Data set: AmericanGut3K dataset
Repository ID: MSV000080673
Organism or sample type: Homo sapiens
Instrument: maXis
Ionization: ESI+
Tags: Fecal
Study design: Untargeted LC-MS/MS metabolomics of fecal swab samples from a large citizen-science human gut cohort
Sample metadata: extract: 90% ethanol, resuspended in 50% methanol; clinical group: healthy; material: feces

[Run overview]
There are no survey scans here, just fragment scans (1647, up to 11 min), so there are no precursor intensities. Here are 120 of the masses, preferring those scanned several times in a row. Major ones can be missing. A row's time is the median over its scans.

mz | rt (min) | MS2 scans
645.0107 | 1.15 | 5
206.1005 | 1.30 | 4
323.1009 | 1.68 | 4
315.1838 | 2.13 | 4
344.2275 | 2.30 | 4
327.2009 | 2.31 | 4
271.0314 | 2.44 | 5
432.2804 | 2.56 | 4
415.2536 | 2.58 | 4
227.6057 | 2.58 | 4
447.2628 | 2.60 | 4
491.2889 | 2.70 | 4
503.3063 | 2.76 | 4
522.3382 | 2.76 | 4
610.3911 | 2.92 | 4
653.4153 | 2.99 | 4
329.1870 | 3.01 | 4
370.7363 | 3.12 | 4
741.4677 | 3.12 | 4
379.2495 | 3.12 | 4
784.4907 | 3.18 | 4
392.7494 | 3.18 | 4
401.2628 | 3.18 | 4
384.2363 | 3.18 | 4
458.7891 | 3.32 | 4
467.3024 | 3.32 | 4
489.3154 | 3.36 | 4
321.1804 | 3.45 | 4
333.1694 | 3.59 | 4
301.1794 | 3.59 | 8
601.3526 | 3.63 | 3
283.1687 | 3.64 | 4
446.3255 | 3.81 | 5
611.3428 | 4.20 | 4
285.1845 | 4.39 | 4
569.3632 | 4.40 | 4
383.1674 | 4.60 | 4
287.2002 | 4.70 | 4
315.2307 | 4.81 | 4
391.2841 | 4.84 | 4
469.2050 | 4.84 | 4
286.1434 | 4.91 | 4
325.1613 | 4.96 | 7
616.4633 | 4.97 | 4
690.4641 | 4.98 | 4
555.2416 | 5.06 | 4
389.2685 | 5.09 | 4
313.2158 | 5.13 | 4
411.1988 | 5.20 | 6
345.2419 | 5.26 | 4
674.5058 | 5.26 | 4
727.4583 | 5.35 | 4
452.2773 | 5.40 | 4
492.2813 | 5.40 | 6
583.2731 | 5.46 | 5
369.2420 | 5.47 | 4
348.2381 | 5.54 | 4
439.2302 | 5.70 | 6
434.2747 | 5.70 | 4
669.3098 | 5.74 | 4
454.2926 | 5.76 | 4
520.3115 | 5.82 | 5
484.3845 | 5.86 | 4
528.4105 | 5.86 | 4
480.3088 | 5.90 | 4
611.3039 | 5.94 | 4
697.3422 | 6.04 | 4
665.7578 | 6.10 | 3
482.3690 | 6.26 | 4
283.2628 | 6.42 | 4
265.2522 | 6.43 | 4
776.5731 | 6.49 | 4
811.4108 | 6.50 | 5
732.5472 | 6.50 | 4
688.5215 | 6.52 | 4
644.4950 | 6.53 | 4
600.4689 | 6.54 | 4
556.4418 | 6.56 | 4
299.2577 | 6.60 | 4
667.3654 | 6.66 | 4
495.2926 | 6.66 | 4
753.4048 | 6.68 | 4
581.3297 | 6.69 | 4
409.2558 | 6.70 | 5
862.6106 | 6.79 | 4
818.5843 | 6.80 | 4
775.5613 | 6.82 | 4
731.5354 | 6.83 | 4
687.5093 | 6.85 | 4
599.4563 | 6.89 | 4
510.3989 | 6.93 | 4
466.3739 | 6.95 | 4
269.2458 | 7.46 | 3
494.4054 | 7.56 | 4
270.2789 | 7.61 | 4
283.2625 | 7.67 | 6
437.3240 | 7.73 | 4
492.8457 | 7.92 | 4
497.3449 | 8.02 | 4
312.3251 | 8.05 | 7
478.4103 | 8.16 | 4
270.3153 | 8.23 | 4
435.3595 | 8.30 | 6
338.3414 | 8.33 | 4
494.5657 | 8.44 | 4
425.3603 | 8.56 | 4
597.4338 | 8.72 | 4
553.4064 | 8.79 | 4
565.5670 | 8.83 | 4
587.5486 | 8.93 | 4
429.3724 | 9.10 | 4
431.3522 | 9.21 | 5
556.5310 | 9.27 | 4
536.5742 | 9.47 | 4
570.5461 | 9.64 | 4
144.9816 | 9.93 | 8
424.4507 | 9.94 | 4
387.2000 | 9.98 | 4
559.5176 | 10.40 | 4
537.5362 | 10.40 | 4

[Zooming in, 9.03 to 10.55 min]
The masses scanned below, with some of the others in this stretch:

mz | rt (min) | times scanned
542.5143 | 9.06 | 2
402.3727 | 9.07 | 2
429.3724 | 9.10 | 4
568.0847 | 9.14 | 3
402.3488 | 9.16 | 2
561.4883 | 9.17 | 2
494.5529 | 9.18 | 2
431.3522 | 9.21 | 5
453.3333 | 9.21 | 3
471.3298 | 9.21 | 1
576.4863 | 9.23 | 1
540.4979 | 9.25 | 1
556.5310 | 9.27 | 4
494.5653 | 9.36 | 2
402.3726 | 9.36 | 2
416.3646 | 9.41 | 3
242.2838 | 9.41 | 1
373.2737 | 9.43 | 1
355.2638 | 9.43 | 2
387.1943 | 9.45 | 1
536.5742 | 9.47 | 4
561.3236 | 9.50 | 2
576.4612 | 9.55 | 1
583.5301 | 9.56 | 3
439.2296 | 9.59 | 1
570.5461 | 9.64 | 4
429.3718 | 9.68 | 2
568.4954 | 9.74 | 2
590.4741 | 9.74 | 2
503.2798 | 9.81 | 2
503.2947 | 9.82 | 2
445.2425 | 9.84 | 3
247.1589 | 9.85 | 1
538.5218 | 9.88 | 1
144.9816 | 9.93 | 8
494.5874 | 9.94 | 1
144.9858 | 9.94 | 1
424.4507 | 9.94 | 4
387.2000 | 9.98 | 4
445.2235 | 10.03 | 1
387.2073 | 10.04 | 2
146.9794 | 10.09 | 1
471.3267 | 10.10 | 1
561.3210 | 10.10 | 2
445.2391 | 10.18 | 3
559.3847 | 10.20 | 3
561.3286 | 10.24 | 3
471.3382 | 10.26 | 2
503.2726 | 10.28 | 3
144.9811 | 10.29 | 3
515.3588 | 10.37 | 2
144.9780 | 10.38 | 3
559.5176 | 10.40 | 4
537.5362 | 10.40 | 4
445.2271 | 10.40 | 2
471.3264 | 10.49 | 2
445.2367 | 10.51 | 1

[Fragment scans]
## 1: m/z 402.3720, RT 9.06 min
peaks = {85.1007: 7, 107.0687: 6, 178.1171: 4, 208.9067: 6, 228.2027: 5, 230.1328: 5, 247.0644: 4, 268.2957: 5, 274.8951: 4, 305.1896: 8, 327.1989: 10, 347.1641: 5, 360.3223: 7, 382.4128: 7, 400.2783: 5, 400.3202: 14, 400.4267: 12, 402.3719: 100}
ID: Ion formula probably C27H48NO+. A better scan would help confirm this.

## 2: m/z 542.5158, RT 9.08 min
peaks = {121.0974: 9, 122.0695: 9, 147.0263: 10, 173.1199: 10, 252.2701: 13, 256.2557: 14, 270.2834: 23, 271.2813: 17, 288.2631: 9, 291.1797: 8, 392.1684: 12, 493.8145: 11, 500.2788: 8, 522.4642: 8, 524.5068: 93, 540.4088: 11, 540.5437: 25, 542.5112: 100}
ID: The ion is C33H68NO4+. A better scan would help confirm this.

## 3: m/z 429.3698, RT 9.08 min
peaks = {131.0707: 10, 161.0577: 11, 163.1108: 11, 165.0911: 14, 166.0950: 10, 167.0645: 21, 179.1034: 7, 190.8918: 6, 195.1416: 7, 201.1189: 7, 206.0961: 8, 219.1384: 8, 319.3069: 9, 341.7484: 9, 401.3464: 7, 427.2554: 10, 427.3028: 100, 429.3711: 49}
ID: The ion is C29H49O2+. A better scan would help confirm this. Much of the strong signal is not assigned to this ion.

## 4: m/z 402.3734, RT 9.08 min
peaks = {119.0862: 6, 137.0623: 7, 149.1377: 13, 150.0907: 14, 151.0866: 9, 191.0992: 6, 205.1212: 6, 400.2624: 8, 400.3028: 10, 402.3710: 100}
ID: Ion formula probably C27H48NO+. A better scan would help confirm this.

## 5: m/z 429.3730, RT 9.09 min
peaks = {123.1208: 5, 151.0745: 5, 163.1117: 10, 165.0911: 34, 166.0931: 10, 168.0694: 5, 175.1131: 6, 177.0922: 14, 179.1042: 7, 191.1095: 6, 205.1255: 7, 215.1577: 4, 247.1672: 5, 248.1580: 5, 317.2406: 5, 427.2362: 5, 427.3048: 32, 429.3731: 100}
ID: The ion is C29H49O2+.

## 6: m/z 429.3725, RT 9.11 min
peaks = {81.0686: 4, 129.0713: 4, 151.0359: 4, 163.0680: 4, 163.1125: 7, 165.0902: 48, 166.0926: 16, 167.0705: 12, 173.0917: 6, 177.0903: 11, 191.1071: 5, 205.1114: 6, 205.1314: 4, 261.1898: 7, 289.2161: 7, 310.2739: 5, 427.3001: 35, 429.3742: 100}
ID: The ion is C29H49O2+.

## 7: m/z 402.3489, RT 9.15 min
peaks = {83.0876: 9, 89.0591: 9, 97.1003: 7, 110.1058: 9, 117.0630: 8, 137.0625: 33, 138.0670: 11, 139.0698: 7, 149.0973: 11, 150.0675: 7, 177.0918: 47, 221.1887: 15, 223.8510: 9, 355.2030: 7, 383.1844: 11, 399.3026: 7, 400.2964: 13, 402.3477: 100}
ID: Fragments with one fitting formula: 97.1003 C7H13+, 89.0591 C4H9O2+. Possible markers: 89.0591 (polyethylene glycol unit). Formula: undetermined. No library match.

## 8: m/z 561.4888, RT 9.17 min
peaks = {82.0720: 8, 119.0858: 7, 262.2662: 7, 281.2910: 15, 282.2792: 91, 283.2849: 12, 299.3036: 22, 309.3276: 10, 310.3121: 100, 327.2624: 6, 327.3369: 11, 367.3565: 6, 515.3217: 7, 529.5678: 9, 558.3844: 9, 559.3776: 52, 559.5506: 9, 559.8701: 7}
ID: Ion formula probably C36H65O4+. A better scan would help confirm this. Much of the strong signal is not assigned to this ion.

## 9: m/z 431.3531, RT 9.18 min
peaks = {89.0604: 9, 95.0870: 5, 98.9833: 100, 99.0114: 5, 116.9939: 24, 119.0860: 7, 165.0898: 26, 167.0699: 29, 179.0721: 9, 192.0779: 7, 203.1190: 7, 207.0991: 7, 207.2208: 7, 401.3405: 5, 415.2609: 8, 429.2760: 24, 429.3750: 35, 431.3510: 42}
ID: Ion formula probably C28H47O3+. A better scan would help confirm this. Much of the strong signal is not assigned to this ion.

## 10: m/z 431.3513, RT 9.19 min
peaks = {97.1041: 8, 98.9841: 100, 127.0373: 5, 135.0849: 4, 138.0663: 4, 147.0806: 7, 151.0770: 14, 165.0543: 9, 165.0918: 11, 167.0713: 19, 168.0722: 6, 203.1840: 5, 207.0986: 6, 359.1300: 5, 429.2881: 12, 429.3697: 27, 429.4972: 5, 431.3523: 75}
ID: Ion formula probably C28H47O3+. Much of the strong signal is not assigned to this ion.

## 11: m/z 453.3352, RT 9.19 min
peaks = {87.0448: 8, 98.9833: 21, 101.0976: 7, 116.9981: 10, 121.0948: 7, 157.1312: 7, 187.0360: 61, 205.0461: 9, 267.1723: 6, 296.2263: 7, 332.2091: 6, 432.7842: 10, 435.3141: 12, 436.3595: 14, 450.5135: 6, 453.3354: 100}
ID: The ion is C30H45O3+. A better scan would help confirm this.

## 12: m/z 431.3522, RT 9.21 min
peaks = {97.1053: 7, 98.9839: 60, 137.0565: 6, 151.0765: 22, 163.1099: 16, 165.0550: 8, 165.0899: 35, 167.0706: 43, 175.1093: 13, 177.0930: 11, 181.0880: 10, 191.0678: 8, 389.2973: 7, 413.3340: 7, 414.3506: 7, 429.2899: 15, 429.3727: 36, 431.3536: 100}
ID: Ion formula probably C28H47O3+.

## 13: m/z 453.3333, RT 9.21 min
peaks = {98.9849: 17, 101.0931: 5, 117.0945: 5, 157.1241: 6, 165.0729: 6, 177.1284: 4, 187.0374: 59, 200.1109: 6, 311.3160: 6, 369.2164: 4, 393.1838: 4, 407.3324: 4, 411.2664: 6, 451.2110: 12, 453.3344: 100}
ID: Ion formula probably C30H45O3+. A better scan would help confirm this.

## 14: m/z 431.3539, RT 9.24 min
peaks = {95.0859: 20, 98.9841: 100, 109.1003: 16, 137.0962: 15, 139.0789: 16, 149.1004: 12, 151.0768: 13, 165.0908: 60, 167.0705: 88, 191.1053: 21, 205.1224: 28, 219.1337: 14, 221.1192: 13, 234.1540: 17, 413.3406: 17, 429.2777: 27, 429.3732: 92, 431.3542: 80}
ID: The ion is C28H47O3+. A better scan would help confirm this.

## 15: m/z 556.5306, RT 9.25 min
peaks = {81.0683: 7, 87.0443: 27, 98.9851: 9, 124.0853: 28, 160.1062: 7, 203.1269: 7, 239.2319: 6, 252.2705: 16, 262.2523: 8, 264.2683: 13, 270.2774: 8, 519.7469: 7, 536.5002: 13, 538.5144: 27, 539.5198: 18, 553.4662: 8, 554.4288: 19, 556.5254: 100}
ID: Ion formula probably C34H70NO4+.

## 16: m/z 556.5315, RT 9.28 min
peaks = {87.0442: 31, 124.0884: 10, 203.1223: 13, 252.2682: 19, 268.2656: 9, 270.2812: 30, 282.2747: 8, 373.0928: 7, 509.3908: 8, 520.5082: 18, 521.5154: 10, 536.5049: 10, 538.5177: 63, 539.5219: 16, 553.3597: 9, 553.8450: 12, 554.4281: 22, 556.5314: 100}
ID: Ion formula probably C34H70NO4+.

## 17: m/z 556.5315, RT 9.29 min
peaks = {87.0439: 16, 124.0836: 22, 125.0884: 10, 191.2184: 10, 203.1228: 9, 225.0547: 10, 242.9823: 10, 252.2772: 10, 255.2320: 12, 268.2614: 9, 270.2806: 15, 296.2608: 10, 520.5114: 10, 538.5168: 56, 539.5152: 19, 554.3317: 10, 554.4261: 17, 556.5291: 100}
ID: A weak lead: Cer 34:0;O3, C34H69NO4, [M+H]+.

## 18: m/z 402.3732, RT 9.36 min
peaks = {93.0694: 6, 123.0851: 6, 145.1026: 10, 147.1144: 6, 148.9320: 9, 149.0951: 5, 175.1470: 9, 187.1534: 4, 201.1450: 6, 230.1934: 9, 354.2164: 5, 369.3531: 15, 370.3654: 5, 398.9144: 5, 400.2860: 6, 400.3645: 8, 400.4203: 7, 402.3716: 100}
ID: Ion formula probably C27H48NO+.

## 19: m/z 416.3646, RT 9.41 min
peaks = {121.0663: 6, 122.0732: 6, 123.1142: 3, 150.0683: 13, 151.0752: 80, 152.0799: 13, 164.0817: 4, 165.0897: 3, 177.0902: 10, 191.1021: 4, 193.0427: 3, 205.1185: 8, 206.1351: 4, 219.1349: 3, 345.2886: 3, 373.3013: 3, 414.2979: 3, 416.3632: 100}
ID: Candidate ion formulas, none certain: C24H51NO2P+ 0.11. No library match.

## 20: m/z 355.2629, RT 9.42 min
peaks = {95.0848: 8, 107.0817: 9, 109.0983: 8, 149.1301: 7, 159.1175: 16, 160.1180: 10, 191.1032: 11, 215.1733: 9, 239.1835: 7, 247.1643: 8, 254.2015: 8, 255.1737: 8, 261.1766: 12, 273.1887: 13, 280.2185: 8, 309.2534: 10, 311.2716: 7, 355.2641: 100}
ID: Ion formula probably C24H35O2+.

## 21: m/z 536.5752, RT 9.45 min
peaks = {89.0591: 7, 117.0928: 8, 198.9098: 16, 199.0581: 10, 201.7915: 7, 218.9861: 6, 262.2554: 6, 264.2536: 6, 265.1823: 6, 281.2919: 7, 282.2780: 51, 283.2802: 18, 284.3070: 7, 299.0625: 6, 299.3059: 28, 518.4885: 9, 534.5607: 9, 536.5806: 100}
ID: Fragments with one fitting formula: 89.0591 C4H9O2+. Formula: undetermined. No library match.

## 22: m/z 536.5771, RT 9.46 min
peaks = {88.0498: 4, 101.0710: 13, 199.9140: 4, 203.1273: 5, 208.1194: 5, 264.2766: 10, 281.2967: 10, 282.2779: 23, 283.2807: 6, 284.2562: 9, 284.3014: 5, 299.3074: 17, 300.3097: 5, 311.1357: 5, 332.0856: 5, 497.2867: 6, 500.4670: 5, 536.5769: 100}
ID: Ion formula probably C36H74NO+. A better scan would help confirm this.

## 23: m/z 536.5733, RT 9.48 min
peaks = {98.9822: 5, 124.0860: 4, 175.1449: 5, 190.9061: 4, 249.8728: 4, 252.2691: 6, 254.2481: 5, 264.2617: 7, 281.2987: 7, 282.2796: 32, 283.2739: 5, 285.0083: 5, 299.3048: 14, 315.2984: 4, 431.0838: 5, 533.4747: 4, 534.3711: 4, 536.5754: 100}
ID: Ion formula probably C36H74NO+. A better scan would help confirm this.

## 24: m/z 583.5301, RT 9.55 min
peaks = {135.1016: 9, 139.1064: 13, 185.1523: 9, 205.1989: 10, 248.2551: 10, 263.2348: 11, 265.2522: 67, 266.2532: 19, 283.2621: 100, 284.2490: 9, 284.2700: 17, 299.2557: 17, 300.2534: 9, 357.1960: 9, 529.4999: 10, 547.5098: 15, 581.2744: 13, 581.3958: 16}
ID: Ion formula probably C36H71O5+.
Ranked candidates for C36H70O5 [M+H]+:
  12-(12-hydroxyoctadecanoyloxy)octadecanoic acid, CCCCCCC(O)CCCCCCCCCCC(=O)OC(CCCCCC)CCCCCCCCCCC(=O)O 19%
  12-(7-hydroxyoctadecanoyloxy)octadecanoic acid, CCCCCCCCCCCC(O)CCCCCC(=O)OC(CCCCCC)CCCCCCCCCCC(=O)O 8%
  other 73%
Assigned peaks:
  135.1016 C6H15O3+
  185.1523 C11H21O2+
  263.2348 C18H31O+
  265.2522 C18H33O+
  283.2621 C18H35O2+
  299.2557 C18H35O3+
  529.4999 C36H65O2+
  547.5098 C36H67O3+

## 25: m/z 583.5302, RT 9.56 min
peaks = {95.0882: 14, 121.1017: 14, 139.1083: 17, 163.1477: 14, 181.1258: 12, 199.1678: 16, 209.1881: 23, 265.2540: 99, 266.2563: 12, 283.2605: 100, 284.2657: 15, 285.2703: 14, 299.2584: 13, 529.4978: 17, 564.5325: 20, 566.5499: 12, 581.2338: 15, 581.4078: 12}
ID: Ion formula probably C36H71O5+. A better scan would help confirm this.

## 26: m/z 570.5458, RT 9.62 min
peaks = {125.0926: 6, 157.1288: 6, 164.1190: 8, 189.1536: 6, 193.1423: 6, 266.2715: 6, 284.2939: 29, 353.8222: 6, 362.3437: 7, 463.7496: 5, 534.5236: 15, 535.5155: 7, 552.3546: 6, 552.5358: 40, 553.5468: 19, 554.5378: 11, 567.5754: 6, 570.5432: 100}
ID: A weak lead: Cer 35:0;O3, C35H71NO4, [M+H]+.

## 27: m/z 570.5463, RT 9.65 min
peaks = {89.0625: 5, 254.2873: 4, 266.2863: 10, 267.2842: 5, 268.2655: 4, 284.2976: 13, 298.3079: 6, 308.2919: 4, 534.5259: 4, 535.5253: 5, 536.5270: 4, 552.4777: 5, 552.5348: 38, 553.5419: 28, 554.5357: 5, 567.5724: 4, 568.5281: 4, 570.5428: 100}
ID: Likely formula C35H71NO4 ([M+H]+, ion C35H72NO4+). Class: Sphingolipids. A better scan would help confirm this.
Assigned peaks:
  534.5259 C35H68NO2+
  552.5348 C35H70NO3+
  570.5428 C35H72NO4+ (precursor)

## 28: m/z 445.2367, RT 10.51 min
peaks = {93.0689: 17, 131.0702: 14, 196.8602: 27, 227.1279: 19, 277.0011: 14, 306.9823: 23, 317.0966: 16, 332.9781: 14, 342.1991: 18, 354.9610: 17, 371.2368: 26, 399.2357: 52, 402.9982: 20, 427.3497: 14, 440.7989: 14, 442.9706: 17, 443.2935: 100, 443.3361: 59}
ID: Neutral losses: C2H2O3 to 371.2368. Fragments with one fitting formula: 93.0689 C7H9+. Formula: undetermined. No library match.

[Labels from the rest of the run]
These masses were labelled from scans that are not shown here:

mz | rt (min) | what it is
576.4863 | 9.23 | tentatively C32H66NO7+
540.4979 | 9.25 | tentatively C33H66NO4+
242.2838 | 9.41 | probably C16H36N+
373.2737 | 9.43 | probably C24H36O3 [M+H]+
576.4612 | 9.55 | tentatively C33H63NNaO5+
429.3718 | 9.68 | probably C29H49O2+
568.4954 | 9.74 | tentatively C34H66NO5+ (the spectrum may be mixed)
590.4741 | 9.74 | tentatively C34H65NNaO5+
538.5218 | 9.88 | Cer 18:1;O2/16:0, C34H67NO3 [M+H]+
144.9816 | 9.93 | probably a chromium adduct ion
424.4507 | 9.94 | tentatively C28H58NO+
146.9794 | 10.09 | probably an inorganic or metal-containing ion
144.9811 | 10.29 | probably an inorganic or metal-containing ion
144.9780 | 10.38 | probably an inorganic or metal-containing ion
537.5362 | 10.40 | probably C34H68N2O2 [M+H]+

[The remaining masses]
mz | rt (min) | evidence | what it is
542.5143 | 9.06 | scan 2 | probably C33H68NO4+
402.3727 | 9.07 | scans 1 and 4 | tentatively C27H48NO+
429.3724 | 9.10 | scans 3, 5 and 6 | probably C29H49O2+ (the spectrum may be mixed)
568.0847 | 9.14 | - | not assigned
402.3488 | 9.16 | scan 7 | not assigned
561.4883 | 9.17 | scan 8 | tentatively C36H65O4+ (the spectrum may be mixed)
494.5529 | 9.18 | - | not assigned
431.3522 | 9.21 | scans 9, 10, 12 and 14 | tentatively C28H47O3+ (the spectrum may be mixed)
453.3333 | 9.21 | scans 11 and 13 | probably C30H45O3+
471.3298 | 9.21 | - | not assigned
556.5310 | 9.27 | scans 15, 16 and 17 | tentatively Cer 34:0;O3, C34H69NO4 [M+H]+
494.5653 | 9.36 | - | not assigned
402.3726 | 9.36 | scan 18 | tentatively C27H48NO+
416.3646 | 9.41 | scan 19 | not assigned
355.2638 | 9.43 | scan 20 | tentatively C24H35O2+
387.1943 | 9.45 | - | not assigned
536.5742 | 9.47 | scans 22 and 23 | tentatively C36H74NO+
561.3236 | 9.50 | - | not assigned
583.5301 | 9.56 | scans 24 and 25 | tentatively C36H71O5+
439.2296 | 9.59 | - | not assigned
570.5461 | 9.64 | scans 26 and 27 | tentatively Cer 35:0;O3, C35H71NO4 [M+H]+
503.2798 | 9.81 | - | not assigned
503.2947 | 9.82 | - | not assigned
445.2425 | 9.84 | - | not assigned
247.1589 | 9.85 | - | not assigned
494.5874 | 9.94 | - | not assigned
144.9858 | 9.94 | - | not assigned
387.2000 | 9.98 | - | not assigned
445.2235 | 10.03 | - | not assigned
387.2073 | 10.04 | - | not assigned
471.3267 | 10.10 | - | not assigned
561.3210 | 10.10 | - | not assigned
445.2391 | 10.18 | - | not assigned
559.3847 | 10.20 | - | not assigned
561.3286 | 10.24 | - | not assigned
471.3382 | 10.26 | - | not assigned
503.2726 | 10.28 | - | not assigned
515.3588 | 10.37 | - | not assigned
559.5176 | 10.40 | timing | probably [M+Na]+ of the molecule that gives 537.5362 (C34H68N2O2)
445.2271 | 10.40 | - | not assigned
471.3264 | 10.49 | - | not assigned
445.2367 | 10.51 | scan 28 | not assigned

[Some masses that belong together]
- At 10.40 min, 2 masses probably come from one molecule, C34H68N2O2: 537.5362 [M+H]+ and 559.5176 [M+Na]+.